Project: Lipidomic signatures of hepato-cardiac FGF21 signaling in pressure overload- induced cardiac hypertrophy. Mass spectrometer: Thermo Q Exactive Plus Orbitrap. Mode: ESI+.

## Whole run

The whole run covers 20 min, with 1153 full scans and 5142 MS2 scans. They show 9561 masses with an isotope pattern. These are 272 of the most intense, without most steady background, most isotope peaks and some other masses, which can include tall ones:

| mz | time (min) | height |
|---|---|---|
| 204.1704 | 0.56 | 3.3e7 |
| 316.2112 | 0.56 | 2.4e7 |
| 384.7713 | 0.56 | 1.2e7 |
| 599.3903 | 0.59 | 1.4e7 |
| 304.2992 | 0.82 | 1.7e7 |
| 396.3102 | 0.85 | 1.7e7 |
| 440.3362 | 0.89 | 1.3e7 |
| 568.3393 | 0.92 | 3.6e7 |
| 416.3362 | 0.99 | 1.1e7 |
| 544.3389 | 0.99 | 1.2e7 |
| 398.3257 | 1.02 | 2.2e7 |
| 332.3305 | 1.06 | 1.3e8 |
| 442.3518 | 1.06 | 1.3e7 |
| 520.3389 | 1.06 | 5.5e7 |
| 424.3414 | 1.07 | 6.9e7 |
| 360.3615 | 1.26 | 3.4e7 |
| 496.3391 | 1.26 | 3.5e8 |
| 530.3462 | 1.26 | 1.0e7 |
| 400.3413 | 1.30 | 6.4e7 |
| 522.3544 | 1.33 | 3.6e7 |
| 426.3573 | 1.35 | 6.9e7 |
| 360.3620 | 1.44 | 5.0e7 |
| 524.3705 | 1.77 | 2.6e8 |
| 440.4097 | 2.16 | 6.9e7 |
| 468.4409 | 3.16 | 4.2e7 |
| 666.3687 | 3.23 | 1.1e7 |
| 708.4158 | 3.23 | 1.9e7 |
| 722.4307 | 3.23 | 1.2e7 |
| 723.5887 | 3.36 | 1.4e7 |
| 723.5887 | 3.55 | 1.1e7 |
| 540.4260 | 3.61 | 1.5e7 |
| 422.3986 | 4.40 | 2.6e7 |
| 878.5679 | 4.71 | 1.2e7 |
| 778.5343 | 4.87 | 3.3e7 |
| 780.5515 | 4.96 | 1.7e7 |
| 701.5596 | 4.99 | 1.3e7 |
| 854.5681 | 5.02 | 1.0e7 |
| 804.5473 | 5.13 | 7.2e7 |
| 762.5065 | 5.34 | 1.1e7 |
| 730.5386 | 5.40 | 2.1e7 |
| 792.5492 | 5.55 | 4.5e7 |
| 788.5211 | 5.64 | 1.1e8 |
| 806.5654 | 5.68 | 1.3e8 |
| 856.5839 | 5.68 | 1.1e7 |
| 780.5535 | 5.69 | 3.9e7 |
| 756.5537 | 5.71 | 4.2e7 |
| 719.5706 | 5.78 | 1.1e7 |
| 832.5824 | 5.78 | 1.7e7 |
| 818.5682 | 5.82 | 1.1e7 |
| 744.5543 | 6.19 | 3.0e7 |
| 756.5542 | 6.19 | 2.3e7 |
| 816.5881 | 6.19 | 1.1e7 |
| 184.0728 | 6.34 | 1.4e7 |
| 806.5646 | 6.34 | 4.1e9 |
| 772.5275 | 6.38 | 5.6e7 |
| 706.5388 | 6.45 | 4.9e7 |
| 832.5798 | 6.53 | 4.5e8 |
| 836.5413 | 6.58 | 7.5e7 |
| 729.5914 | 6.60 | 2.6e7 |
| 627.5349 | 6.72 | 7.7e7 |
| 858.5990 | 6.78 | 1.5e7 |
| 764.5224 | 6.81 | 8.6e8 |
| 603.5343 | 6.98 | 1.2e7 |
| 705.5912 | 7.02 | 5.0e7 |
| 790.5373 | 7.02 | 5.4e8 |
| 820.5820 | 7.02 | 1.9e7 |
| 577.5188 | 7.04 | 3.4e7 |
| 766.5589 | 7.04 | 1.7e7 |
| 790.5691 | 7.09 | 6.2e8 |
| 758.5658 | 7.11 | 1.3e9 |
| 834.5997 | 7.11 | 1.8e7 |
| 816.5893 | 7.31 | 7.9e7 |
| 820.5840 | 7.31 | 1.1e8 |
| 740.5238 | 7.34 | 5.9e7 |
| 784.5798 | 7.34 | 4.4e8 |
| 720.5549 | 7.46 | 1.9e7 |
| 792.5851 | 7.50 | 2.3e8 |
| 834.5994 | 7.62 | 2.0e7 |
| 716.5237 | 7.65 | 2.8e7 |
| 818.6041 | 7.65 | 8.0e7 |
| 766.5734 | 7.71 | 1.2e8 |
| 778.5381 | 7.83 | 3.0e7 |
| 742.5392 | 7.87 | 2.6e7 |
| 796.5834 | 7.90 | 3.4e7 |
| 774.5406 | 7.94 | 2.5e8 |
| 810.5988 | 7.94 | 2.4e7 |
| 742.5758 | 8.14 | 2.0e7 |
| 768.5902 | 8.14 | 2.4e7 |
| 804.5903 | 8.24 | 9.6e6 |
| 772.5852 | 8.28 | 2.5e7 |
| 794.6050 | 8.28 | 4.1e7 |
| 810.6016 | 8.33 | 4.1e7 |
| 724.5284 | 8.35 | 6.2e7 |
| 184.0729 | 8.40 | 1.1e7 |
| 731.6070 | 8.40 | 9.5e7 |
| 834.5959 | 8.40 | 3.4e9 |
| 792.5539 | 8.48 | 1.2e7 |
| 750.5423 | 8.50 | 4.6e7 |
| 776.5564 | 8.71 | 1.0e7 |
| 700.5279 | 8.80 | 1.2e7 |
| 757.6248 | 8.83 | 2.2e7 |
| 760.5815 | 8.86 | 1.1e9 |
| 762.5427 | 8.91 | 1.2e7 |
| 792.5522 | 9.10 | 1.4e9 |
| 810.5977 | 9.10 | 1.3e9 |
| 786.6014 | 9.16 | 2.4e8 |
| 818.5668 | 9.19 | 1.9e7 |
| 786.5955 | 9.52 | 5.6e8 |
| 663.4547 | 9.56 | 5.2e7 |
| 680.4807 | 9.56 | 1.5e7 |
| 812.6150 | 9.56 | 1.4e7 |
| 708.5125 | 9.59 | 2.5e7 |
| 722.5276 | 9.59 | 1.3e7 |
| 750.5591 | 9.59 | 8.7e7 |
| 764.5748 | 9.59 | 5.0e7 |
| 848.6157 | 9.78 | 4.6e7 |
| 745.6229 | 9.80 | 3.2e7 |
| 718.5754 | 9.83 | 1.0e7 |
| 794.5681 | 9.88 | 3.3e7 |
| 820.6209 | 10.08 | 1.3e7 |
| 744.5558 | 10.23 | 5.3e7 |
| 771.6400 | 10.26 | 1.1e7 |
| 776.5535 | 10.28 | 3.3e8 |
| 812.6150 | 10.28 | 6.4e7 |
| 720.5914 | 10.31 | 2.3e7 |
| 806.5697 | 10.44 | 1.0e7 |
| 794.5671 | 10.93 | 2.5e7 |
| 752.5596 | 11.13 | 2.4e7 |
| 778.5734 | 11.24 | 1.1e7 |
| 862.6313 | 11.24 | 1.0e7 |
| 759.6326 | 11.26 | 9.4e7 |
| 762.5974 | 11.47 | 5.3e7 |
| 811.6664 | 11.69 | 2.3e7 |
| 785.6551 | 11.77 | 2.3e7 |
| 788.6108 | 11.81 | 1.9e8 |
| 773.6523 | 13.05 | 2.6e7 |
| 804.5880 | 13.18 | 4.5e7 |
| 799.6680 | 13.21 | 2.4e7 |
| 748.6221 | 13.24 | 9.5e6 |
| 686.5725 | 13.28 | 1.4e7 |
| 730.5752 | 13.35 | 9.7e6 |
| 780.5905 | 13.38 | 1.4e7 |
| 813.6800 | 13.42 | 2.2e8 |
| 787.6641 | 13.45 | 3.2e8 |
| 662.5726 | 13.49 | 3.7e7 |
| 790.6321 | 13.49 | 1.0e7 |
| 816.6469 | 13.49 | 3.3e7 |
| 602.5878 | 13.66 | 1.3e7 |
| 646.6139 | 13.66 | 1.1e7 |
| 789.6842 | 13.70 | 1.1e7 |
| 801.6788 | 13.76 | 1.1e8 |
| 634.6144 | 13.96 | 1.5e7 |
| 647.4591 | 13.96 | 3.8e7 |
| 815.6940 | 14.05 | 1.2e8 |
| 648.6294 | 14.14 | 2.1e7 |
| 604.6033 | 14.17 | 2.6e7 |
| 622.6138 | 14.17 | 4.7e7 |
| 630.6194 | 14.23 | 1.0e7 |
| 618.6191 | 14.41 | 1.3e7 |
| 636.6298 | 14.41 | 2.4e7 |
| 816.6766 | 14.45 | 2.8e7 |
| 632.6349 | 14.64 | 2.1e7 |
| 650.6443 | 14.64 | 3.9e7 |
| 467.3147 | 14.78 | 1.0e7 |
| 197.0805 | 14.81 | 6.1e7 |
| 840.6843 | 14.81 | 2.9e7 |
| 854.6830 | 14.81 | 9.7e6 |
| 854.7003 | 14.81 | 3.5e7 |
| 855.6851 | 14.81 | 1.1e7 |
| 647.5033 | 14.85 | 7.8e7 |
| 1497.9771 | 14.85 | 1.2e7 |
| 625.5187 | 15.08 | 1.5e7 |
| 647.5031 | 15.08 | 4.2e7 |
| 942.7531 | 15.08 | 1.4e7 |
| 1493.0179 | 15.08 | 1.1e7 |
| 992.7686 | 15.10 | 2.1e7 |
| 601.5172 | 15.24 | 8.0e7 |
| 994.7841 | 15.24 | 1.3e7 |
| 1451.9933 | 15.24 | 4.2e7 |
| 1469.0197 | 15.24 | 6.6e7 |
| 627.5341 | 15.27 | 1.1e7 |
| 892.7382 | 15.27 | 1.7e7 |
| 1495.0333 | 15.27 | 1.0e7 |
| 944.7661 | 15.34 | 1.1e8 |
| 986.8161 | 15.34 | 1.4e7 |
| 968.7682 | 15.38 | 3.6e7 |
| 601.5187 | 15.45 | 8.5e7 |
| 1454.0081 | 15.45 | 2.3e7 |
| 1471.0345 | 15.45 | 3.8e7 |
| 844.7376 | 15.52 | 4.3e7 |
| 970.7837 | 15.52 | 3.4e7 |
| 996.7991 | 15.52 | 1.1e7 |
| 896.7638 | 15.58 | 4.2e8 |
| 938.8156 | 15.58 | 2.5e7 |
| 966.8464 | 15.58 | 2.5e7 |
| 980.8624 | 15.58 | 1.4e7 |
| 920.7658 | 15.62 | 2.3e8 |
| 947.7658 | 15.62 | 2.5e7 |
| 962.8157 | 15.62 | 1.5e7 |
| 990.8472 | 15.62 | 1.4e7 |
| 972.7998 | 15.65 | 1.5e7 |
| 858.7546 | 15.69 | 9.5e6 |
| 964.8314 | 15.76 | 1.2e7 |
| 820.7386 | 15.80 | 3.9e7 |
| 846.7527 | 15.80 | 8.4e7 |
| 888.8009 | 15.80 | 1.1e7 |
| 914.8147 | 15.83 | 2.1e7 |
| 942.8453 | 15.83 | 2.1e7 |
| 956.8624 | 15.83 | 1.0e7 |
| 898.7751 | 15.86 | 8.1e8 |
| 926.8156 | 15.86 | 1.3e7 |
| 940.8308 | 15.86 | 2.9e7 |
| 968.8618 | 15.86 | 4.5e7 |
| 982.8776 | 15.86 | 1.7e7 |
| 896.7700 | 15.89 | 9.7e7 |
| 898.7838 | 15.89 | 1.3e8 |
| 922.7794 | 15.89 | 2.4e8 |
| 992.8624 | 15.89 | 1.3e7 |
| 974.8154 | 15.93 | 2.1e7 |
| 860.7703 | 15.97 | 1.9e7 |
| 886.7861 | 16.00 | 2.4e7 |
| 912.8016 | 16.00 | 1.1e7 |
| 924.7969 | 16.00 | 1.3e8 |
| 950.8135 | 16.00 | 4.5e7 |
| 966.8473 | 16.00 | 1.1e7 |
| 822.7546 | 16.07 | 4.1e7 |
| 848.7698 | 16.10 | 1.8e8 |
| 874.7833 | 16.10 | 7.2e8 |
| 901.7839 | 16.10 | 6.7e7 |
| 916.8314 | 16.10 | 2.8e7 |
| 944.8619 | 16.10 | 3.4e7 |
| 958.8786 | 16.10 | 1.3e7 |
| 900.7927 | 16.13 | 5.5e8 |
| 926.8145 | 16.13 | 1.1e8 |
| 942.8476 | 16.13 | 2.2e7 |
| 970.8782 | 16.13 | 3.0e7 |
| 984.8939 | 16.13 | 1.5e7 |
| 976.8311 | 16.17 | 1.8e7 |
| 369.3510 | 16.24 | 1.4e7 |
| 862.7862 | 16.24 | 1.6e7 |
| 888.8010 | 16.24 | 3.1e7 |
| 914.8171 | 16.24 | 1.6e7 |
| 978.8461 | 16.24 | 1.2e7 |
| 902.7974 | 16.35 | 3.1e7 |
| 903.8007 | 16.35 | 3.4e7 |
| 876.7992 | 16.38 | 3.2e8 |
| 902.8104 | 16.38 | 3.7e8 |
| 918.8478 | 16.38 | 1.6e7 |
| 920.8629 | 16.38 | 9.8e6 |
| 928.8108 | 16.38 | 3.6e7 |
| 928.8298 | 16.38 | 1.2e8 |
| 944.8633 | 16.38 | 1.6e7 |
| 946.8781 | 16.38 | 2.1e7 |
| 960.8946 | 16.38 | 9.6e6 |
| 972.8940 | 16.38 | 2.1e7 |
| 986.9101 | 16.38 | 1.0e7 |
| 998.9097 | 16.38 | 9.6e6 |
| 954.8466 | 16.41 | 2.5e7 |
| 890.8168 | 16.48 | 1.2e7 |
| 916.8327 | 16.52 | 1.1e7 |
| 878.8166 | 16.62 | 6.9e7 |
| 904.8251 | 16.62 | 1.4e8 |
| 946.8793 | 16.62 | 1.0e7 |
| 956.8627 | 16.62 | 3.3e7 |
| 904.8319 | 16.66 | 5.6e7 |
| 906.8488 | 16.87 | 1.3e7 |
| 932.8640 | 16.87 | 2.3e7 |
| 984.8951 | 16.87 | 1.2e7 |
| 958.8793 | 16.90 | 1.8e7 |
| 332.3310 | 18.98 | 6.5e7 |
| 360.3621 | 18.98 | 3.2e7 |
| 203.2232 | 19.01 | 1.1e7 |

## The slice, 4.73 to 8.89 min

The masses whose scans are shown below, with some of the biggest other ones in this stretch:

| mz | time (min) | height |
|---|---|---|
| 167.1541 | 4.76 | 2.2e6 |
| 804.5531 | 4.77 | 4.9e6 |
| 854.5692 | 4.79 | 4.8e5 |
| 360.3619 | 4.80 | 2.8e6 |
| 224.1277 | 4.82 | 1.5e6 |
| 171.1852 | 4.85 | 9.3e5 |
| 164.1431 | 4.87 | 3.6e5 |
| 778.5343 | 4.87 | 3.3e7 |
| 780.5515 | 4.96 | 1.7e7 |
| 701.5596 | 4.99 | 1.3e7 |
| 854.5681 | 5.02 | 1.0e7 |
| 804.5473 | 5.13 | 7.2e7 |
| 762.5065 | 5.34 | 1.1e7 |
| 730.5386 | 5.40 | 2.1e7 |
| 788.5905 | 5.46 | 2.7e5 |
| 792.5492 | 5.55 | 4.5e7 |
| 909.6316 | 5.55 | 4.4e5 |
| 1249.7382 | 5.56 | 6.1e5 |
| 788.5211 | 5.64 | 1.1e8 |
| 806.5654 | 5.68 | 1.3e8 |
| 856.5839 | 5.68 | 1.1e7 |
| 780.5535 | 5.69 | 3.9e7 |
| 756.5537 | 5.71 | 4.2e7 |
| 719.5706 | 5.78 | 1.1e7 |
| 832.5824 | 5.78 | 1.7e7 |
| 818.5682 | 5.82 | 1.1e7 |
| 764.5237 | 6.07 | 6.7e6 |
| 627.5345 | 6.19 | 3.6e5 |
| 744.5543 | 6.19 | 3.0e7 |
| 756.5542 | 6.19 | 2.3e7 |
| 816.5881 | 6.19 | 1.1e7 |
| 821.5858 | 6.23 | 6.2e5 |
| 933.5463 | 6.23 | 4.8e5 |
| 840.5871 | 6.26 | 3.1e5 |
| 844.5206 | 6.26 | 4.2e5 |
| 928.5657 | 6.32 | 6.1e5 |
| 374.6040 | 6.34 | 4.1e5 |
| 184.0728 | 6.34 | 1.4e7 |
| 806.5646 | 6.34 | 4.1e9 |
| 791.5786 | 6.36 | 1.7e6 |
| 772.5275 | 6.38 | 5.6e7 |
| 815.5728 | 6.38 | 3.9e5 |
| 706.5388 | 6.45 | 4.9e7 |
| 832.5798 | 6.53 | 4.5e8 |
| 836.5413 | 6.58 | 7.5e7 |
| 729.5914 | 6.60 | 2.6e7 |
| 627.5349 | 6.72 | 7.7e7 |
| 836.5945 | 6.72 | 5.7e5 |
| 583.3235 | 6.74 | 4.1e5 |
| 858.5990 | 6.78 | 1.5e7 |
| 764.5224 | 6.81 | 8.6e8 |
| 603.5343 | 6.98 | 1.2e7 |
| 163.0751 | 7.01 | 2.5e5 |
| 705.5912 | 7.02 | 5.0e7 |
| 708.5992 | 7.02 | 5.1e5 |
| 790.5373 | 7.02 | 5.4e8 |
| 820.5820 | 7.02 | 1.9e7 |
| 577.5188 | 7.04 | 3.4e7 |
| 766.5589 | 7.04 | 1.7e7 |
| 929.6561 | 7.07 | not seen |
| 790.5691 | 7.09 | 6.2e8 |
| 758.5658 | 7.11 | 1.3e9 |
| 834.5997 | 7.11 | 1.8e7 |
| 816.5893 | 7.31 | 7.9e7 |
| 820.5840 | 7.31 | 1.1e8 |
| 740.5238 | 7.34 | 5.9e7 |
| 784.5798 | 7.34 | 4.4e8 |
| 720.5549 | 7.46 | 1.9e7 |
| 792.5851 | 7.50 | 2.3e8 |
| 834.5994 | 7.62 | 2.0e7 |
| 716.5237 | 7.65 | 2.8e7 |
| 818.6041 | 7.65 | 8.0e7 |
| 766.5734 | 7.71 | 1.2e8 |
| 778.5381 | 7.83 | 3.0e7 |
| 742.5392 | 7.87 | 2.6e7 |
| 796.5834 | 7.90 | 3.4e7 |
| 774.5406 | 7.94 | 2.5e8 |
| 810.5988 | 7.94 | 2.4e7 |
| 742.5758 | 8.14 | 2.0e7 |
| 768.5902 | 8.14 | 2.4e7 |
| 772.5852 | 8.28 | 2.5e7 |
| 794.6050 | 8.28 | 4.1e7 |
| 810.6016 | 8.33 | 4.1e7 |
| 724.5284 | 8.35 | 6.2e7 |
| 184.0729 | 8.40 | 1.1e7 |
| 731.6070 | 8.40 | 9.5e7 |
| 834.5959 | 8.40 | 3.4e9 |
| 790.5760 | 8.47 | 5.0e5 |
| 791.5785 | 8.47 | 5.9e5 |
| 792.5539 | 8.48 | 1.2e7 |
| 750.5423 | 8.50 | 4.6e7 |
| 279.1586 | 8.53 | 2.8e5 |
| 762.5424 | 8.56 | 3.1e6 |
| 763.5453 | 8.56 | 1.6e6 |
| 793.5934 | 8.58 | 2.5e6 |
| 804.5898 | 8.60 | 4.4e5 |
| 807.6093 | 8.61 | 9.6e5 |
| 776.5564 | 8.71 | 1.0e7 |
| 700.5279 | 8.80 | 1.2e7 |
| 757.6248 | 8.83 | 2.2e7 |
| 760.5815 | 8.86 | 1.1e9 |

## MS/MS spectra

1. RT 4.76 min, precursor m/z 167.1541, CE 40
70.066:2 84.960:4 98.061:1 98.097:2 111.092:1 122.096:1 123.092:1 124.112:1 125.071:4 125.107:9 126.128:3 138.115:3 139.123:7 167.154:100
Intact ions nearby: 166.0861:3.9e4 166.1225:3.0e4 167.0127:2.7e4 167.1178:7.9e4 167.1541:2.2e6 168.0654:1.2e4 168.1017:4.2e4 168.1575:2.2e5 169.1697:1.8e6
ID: The ion is C10H19N2+.
Annotated peaks: 70.066 = C4H8N+ loss of C6H11N; 98.097 = C6H12N+ loss of C4H7N; 111.092 = C6H11N2+ loss of C4H8; 122.096 = C8H12N+ loss of C2H7N; 123.092 = C7H11N2+ loss of C3H8; 124.112 = C8H14N+ loss of C2H5N; 125.107 = C7H13N2+ loss of C3H6; 126.128 = C8H16N+ loss of C2H3N; 139.123 = C8H15N2+ loss of C2H4; 167.154 = precursor

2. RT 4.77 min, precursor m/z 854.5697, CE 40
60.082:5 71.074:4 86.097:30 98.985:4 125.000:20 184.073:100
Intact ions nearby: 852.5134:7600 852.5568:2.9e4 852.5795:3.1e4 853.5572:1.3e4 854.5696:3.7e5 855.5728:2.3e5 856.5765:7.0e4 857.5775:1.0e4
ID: Lipid: PC 42:10 (C50H80NO8P, [M+H]+). Only the total of carbons and double bonds is known.
Annotated peaks: 60.082 = C3H10N+; 86.097 = C5H12N+; 98.985 = H4O4P+; 125.000 = C2H6O4P+; 184.073 = C5H15NO4P+

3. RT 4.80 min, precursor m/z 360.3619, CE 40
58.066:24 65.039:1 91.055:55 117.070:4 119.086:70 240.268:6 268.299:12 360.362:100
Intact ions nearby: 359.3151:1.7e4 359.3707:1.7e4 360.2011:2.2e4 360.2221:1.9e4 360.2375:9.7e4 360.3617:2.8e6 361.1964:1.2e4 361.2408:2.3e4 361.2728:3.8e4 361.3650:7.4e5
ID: C25H46N+; most likely C25H46N as [M]+. No structure assigned.
Annotated peaks: 58.066 = C3H8N+; 91.055 = C7H7+; 117.070 = C9H9+; 119.086 = C9H11+; 240.268 = C16H34N+; 268.299 = C18H38N+ loss of C7H8; 360.362 = precursor
Possible structures for C25H46N [M]+ (probability): (4-ethylphenyl)methyl-dimethyl-tetradecylazanium, CCCCCCCCCCCCCC[N+](C)(C)Cc1ccc(CC)cc1 (49%); Cetalkonium, CCCCCCCCCCCCCCCC[N+](C)(C)Cc1ccccc1 (13%); other (38%)

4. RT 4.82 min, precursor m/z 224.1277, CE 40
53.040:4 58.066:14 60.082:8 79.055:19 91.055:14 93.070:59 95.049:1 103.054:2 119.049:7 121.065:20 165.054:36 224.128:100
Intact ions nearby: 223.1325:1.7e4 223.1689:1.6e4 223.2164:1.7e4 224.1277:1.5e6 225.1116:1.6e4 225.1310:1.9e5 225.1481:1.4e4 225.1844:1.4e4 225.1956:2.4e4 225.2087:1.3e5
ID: The ion is C12H18NO3+.
Annotated peaks: 53.040 = C4H5+; 58.066 = C3H8N+; 60.082 = C3H10N+; 79.055 = C6H7+; 91.055 = C7H7+; 93.070 = C7H9+; 119.049 = C8H7O+; 121.065 = C8H9O+; 165.054 = C9H9O3+ loss of C3H9N; 224.128 = precursor
Possible structures for C12H18NO3 [M]+ (probability): tyrosine betaine, C[N+](C)(C)C(Cc1ccc(O)cc1)C(=O)O (10%); C[N+](C)(C)CC(OC(=O)O)c1ccccc1 (in silico) (5%); other (85%)

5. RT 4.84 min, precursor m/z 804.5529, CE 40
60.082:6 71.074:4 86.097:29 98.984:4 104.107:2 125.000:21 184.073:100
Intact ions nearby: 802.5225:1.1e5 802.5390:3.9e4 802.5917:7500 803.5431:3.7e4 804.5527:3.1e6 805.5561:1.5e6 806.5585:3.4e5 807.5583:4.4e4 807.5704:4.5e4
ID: PC 38:7, C46H78NO8P, [M+H]+; phosphatidylcholine by its class-specific fragments.
Annotated peaks: 60.082 = C3H10N+; 86.097 = C5H12N+; 125.000 = C2H6O4P+; 184.073 = C5H15NO4P+

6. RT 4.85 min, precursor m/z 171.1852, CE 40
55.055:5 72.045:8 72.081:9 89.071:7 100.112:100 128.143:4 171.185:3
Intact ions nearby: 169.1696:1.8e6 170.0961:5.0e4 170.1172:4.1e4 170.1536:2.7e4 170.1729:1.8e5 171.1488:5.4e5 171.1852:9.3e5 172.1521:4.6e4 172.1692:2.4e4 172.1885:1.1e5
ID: C10H23N2+; most likely C10H22N2 as [M+H]+. No structure assigned.
Annotated peaks: 55.055 = C4H7+; 72.081 = C4H10N+ loss of C6H13N; 100.112 = C6H14N+ loss of C4H9N; 128.143 = C8H18N+ loss of C2H5N; 171.185 = precursor

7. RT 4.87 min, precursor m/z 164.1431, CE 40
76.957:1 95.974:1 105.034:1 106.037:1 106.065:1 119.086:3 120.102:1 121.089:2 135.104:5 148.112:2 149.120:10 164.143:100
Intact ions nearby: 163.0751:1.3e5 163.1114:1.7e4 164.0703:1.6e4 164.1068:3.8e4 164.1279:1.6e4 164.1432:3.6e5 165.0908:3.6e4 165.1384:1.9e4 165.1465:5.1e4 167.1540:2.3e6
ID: C11H18N+; most likely C11H17N as [M+H]+. No structure assigned.
Annotated peaks: 106.065 = C7H8N+ loss of C4H10; 119.086 = C9H11+ loss of C2H7N; 121.089 = C8H11N+•; 135.104 = C9H13N+•; 148.112 = C10H14N+ loss of CH4; 149.120 = C10H15N+•; 164.143 = precursor

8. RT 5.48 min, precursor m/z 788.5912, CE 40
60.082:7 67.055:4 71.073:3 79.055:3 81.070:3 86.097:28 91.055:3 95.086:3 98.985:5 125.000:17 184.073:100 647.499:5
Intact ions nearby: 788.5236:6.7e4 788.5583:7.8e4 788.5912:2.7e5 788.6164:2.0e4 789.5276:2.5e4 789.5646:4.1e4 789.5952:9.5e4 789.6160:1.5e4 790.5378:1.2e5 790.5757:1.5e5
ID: Best ion formula, uncertain: C42H83N3O8P+.
Annotated peaks: 60.082 = C3H10N+; 86.097 = C5H12N+; 98.985 = H4O4P+; 125.000 = C2H6O4P+; 647.499 = C36H72O7P+

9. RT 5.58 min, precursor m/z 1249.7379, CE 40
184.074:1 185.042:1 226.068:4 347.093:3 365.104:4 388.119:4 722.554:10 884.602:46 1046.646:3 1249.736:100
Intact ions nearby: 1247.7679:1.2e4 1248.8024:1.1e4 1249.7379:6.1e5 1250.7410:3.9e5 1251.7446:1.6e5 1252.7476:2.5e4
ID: Tentatively CCCCCCCCCCCCCC=CC(O)C(COC1OC(CO)C(OC2OC(CO)C(OC3OC(CO)C(O)C(O)C3NC(C)=O)C(OC3OC(CO)C(O)C(O)C3O)C2O)C(O)C1O)NC(=O)CCCCCCCCCCCCCCC or a related isomer (C60H110N2O23, [M+Na]+).
Annotated peaks: 226.068 = C8H13NNaO5+; 1249.736 = precursor

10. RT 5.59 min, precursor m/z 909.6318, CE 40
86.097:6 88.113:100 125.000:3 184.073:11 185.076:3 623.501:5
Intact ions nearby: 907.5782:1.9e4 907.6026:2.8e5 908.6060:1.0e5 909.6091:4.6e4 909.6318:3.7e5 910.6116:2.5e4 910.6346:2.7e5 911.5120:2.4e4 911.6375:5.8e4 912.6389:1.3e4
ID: Fragments with one fitting formula: 88.113 C5H14N+, 86.097 C5H12N+.

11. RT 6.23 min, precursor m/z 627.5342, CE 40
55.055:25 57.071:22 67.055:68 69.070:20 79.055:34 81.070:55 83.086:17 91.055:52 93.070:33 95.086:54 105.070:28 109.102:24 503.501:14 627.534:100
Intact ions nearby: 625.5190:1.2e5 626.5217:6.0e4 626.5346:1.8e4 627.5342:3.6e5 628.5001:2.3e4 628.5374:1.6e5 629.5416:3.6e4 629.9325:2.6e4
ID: Best ion formula, uncertain: C41H71O4+.
Annotated peaks: 55.055 = C4H7+; 57.071 = C4H9+; 67.055 = C5H7+; 69.070 = C5H9+; 79.055 = C6H7+; 81.070 = C6H9+; 83.086 = C6H11+; 91.055 = C7H7+; 93.070 = C7H9+; 95.086 = C7H11+; 105.070 = C8H9+; 109.102 = C8H13+; 627.534 = precursor

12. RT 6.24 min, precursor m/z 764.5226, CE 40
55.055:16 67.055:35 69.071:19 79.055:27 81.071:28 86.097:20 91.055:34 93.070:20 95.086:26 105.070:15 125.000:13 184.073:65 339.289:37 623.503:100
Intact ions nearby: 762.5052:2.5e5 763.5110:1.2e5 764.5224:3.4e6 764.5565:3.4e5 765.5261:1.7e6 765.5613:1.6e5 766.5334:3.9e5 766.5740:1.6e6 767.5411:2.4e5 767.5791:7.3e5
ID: The ion is C43H75NO8P+.
Annotated peaks: 55.055 = C4H7+; 67.055 = C5H7+; 69.071 = C5H9+; 79.055 = C6H7+; 81.071 = C6H9+; 86.097 = C5H12N+; 91.055 = C7H7+; 93.070 = C7H9+; 95.086 = C7H11+; 105.070 = C8H9+; 125.000 = C2H6O4P+; 184.073 = C5H15NO4P+; 339.289 = C21H39O3+

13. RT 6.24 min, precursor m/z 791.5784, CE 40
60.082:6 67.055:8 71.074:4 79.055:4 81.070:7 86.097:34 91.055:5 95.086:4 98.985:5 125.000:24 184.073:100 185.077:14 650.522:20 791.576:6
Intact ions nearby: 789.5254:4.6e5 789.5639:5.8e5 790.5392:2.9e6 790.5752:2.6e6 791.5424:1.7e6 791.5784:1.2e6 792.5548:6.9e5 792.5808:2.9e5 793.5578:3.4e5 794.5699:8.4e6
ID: Likely the lipid PC O-38:7 (C46H80NO7P, [M+H]+). What was isolated is the M+1 isotope of that ion. The spectrum may be mixed.

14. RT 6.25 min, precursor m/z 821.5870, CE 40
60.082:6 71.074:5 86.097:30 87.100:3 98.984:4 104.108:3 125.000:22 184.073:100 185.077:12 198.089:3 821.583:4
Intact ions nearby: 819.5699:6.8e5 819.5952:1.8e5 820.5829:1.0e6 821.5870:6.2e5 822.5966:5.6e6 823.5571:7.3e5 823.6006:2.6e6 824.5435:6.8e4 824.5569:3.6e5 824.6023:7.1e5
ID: Fragments with one fitting formula: 86.097 C5H12N+, 60.082 C3H10N+.

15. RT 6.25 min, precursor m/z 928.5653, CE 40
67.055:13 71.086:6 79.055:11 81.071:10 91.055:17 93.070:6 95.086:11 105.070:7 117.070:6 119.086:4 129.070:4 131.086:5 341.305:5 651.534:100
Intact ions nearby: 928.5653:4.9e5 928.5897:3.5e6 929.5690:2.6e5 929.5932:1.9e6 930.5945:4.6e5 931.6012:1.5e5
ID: Fragments with one fitting formula: 131.086 C10H11+, 117.070 C9H9+, 105.070 C8H9+, 95.086 C7H11+, 93.070 C7H9+, 91.055 C7H7+, 81.071 C6H9+, 79.055 C6H7+, 71.086 C5H11+, 67.055 C5H7+. Often a marker: 91.055 (benzyl or tropylium); isomers are possible. The spectrum may be mixed.

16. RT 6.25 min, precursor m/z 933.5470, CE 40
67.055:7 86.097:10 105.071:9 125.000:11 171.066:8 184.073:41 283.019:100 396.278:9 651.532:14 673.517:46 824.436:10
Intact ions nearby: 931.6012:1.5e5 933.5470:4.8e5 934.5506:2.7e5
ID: Fragments with one fitting formula: 105.071 C8H9+, 86.097 C5H12N+, 67.055 C5H7+.

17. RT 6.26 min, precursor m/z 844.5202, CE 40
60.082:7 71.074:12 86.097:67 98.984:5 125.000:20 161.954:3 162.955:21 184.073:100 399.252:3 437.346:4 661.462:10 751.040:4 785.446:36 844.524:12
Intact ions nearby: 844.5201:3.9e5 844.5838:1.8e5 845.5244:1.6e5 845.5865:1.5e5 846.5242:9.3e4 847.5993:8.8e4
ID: Mass differences fit C3H9N to 785.446. Fragments with one fitting formula: 86.097 C5H12N+, 60.082 C3H10N+.

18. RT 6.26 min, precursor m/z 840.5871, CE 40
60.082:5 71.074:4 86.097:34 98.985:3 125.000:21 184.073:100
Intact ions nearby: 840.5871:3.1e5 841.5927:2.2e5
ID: Best ion formula, uncertain: C50H83NO7P+. Another ion of the same compound would help confirm this.
Annotated peaks: 60.082 = C3H10N+; 86.097 = C5H12N+; 125.000 = C2H6O4P+; 184.073 = C5H15NO4P+

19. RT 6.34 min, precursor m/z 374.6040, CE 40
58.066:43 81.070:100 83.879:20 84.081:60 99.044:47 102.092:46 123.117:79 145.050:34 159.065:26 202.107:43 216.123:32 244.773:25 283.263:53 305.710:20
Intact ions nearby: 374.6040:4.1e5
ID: Fragments with one fitting formula: 123.117 C9H15+, 84.081 C5H10N+, 81.070 C6H9+, 58.066 C3H8N+. Often a marker: 84.081 (lysine or pipecolate immonium); isomers are possible.

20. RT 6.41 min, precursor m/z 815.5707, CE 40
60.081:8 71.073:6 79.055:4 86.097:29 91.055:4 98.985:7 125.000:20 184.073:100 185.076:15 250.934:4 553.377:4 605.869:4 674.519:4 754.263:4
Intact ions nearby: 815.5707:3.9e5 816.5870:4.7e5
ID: Best ion formula, uncertain: C47H80N2O7P+. Another ion of the same compound would help confirm this.
Annotated peaks: 60.081 = C3H10N+; 79.055 = C6H7+; 86.097 = C5H12N+; 98.985 = H4O4P+; 184.073 = C5H15NO4P+; 674.519 = C44H68NO4+

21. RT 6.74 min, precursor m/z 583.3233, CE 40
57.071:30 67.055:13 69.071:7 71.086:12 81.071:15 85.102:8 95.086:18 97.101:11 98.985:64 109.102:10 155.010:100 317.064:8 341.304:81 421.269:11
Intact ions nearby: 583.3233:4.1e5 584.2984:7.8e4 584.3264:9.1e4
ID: Likely the lipid LPI 18:0 (C27H53O12P, [M+H-H2O]+).
Annotated peaks: 57.071 = C4H9+; 67.055 = C5H7+; 69.071 = C5H9+; 71.086 = C5H11+; 81.071 = C6H9+; 85.102 = C6H13+; 95.086 = C7H11+; 97.101 = C7H13+; 98.985 = H4O4P+; 109.102 = C8H13+; 155.010 = C3H8O5P+; 317.064 = C9H18O10P+; 341.304 = C21H41O3+

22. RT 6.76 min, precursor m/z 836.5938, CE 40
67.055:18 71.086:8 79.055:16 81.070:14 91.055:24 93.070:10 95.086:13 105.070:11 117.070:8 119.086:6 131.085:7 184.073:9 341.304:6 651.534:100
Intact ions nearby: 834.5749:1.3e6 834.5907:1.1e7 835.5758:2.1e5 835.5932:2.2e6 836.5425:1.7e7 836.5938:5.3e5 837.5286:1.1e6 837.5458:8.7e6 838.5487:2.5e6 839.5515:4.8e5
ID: Best ion formula, uncertain: C40H86NO16+. The call may need more than this one scan. The spectrum may be mixed.
Annotated peaks: 67.055 = C5H7+; 71.086 = C5H11+; 79.055 = C6H7+; 81.070 = C6H9+; 91.055 = C7H7+; 93.070 = C7H9+; 95.086 = C7H11+; 105.070 = C8H9+; 117.070 = C9H9+; 119.086 = C9H11+; 131.085 = C10H11+; 341.304 = C21H41O3+

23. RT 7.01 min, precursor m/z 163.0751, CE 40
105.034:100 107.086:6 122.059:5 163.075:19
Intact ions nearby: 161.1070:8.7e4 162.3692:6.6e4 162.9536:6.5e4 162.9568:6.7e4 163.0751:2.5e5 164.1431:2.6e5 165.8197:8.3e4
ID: C10H11O2+; most likely C10H10O2 as [M+H]+. No structure assigned.
Annotated peaks: 105.034 = C7H5O+ loss of C3H6O; 107.086 = C8H11+ loss of C2O2; 163.075 = precursor
Possible structures for C10H10O2 [M+H]+ (probability): Allyl benzoate, C=CCOC(=O)c1ccccc1 (33%); Benzoylacetone, CC(=O)CC(=O)c1ccccc1 (9%); other (58%)

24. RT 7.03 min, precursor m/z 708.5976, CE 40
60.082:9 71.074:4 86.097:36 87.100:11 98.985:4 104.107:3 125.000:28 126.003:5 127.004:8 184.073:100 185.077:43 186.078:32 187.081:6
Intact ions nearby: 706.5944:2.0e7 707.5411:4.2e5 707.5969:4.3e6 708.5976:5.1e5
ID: Fragments with one fitting formula: 127.004 C5H3O4+, 86.097 C5H12N+, 60.082 C3H10N+.

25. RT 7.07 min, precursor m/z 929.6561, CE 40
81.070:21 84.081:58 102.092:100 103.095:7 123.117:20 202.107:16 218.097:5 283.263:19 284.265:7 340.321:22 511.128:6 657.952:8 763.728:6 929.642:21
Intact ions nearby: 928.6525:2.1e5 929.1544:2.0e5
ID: Fragments with one fitting formula: 123.117 C9H15+, 84.081 C5H10N+, 81.070 C6H9+. Often a marker: 84.081 (lysine or pipecolate immonium); isomers are possible.

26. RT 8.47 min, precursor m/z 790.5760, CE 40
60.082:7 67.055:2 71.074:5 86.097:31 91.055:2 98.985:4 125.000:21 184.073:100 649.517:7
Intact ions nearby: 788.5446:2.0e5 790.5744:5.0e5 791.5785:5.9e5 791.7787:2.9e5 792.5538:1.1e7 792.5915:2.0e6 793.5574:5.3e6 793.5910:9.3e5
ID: Fragments with one fitting formula: 86.097 C5H12N+, 60.082 C3H10N+.

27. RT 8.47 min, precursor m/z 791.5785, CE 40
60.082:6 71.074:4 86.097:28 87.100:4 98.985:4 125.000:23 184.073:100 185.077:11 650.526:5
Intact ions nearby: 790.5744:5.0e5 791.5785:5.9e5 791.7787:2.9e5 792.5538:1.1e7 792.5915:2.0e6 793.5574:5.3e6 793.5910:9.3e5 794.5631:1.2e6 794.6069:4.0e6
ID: Likely the lipid PC O-38:7 (C46H80NO7P, [M+H]+). What was isolated is the M+1 isotope of that ion.

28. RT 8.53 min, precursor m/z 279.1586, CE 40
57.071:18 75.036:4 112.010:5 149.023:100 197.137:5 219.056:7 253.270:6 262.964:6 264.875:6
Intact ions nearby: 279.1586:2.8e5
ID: Candidate ion formulas, none certain: C16H23O4+ 0.66. Top candidate: [M+H]+ of C16H22O4. If C16H23O4+: assigned ions: 149.023 C8H5O3+, 57.071 C4H9+.

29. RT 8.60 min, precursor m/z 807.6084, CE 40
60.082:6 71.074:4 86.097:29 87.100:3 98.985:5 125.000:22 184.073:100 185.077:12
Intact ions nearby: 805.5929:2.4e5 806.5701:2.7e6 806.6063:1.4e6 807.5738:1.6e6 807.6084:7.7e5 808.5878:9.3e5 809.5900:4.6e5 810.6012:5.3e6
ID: Best ion formula, uncertain: C47H85NO7P+. The spectrum may be mixed.

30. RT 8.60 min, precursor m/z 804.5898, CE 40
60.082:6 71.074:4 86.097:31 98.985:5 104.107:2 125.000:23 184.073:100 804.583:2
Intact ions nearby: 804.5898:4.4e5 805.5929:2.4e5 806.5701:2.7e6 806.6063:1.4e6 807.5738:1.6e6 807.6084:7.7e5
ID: Best ion formula, uncertain: C47H83NO7P+.
Annotated peaks: 60.082 = C3H10N+; 86.097 = C5H12N+; 98.985 = H4O4P+; 125.000 = C2H6O4P+; 184.073 = C5H15NO4P+

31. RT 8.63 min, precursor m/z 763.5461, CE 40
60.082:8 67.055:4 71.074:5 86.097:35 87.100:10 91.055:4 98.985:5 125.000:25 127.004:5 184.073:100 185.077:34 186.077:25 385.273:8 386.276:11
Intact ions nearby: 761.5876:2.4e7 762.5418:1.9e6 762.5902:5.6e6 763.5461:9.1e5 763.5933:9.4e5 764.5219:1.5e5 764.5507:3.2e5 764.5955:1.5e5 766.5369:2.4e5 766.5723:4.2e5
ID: Best ion formula, uncertain: C44H77NO7P+. What was isolated is the M+1 isotope of that ion. The spectrum may be mixed.

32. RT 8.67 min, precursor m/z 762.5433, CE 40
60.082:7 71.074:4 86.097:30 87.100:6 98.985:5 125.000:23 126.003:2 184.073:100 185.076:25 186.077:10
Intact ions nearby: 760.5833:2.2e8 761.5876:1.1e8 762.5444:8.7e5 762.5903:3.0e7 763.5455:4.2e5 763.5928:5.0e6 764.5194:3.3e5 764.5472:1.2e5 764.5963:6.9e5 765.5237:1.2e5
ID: A weak lead: PC O-36:7, C44H76NO7P, [M+H]+. The spectrum may be mixed.
Annotated peaks: 60.082 = C3H10N+; 86.097 = C5H12N+; 98.985 = H4O4P+; 125.000 = C2H6O4P+; 184.073 = C5H15NO4P+

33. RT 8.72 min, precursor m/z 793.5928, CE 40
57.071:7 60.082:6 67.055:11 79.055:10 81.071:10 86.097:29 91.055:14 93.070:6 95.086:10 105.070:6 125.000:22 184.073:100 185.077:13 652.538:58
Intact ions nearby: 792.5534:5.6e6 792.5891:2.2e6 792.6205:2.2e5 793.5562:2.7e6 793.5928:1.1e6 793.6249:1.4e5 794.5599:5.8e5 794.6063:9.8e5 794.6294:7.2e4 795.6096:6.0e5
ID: Likely the lipid PC O-38:6 (C46H82NO7P, [M+H]+). What was isolated is the M+1 isotope of that ion. The spectrum may be mixed.

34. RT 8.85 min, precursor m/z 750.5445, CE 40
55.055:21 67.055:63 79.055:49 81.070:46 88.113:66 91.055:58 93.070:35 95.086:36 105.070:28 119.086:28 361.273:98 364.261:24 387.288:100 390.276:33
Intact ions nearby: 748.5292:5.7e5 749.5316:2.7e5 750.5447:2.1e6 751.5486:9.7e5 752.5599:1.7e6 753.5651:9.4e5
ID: Best ion formula, uncertain: C43H77NO7P+. Class: Glycerophospholipids.
Annotated peaks: 55.055 = C4H7+; 67.055 = C5H7+; 79.055 = C6H7+; 81.070 = C6H9+; 88.113 = C5H14N+; 91.055 = C7H7+; 93.070 = C7H9+; 95.086 = C7H11+; 105.070 = C8H9+; 119.086 = C9H11+; 361.273 = C23H37O3+; 364.261 = C18H39NO4P+; 387.288 = C25H39O3+; 390.276 = C20H41NO4P+

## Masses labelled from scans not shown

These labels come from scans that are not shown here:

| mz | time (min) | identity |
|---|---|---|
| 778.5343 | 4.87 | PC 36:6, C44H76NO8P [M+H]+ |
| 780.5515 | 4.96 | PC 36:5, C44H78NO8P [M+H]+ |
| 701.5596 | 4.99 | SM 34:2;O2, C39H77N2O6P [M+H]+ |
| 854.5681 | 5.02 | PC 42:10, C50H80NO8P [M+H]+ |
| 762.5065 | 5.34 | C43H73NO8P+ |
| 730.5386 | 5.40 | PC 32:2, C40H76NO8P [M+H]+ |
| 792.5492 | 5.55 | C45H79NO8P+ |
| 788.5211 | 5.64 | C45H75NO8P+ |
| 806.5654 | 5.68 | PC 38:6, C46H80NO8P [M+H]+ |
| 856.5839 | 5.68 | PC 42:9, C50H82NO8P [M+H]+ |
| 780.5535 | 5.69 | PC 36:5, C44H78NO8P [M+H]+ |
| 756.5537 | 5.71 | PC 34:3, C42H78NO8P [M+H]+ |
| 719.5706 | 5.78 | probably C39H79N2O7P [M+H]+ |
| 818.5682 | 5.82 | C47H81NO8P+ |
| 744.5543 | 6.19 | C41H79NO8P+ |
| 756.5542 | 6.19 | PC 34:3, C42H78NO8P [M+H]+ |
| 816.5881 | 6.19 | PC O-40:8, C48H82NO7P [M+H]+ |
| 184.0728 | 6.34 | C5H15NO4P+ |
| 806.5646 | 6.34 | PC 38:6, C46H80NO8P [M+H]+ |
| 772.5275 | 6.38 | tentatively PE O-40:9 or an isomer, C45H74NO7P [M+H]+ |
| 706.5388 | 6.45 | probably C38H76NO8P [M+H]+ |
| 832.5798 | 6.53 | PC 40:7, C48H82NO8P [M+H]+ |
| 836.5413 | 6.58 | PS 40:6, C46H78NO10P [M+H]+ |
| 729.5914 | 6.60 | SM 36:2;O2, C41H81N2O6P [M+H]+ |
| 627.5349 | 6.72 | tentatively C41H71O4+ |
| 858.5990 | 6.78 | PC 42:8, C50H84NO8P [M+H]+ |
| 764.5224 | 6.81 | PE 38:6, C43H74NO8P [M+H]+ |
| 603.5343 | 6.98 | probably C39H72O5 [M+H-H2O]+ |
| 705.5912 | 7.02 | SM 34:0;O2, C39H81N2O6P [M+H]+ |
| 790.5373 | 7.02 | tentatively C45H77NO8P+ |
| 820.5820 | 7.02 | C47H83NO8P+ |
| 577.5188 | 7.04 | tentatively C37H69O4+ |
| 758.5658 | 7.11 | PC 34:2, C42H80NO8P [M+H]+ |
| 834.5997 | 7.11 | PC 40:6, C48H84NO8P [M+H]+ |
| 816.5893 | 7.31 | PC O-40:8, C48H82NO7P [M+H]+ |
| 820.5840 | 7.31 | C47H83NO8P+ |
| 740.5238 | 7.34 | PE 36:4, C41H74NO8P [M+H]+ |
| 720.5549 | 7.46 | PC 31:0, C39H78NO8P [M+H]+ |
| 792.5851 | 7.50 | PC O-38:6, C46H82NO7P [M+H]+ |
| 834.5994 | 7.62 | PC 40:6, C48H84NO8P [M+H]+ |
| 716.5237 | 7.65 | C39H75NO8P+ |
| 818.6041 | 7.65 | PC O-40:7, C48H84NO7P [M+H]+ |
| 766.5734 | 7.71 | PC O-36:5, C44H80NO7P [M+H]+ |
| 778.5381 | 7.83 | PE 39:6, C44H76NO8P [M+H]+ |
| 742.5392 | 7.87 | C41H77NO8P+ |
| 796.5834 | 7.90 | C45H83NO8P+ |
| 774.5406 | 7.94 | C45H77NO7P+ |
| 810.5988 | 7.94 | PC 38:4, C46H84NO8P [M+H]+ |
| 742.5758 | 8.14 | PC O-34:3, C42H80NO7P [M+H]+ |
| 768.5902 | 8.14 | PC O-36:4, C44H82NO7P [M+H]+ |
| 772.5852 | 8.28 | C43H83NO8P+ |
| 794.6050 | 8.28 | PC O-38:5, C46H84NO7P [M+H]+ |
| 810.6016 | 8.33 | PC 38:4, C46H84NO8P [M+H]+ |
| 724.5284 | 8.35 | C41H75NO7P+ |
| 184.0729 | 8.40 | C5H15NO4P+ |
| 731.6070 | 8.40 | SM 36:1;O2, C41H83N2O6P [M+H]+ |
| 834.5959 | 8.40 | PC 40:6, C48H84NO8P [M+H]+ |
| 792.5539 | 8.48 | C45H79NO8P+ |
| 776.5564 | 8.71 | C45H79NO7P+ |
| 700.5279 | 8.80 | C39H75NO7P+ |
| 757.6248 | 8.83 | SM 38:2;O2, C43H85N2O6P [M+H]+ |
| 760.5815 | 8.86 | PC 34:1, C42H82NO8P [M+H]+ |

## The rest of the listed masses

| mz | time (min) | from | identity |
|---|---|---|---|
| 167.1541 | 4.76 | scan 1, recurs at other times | C10H19N2+ (perhaps background, or a peak's tail) |
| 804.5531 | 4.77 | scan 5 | PC 38:7, C46H78NO8P [M+H]+ |
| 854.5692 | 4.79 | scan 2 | PC 42:10, C50H80NO8P [M+H]+ |
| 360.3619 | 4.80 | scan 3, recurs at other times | probably C25H46N [M]+ (perhaps background, or a peak's tail) |
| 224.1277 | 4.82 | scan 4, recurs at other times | C12H18NO3+ (perhaps background, or a peak's tail) |
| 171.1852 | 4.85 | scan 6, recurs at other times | probably C10H22N2 [M+H]+ (perhaps background, or a peak's tail) |
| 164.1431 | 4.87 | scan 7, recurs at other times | probably C11H17N [M+H]+ (perhaps background, or a peak's tail) |
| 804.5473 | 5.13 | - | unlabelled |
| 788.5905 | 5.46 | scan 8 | tentatively C42H83N3O8P+ |
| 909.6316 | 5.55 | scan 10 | unlabelled |
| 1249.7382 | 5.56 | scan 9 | tentatively CCCCCCCCCCCCCC=CC(O)C(COC1OC(CO)C(OC2OC(CO)C(OC3OC(CO)C(O)C(O)C3NC(C)=O)C(OC3OC(CO)C(O)C(O)C3O)C2O)C(O)C1O)NC(=O)CCCCCCCCCCCCCCC or an isomer, C60H110N2O23 [M+Na]+ |
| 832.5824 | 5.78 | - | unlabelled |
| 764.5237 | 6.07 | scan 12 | C43H75NO8P+ |
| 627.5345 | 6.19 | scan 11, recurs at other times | tentatively C41H71O4+ (perhaps background, or a peak's tail) |
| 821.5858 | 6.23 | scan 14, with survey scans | probably an isotope peak of 820.5834 |
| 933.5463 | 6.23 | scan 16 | unlabelled |
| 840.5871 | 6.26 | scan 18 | tentatively C50H83NO7P+ |
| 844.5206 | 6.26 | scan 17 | unlabelled |
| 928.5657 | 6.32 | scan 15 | unlabelled |
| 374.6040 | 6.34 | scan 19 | unlabelled |
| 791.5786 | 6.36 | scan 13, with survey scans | probably an isotope peak of 790.5758 |
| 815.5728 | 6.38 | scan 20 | tentatively C47H80N2O7P+ |
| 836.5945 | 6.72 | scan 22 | tentatively C40H86NO16+ (the spectrum may be mixed) |
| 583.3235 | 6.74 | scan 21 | likely LPI 18:0, C27H53O12P [M+H-H2O]+ |
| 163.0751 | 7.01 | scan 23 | probably C10H10O2 [M+H]+ |
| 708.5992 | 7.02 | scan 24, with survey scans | probably an isotope peak of 705.5912 |
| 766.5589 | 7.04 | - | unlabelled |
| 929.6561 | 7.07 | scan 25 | unlabelled |
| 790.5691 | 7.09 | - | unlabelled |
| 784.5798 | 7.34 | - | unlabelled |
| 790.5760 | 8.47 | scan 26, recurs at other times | unlabelled (perhaps background, or a peak's tail) |
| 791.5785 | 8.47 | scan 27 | perhaps an isotope peak of C46H81NO7P+ |
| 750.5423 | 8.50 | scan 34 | tentatively C43H77NO7P+ |
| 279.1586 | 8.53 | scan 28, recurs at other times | unlabelled (perhaps background, or a peak's tail) |
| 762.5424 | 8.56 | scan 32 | tentatively PC O-36:7, C44H76NO7P [M+H]+ (the spectrum may be mixed) |
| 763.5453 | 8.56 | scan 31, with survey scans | probably an isotope peak of 762.5424 |
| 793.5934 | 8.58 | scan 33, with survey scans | probably an isotope peak of 792.5900 |
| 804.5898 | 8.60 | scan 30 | tentatively C47H83NO7P+ |
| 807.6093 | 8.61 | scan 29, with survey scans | probably an isotope peak of 806.6060 |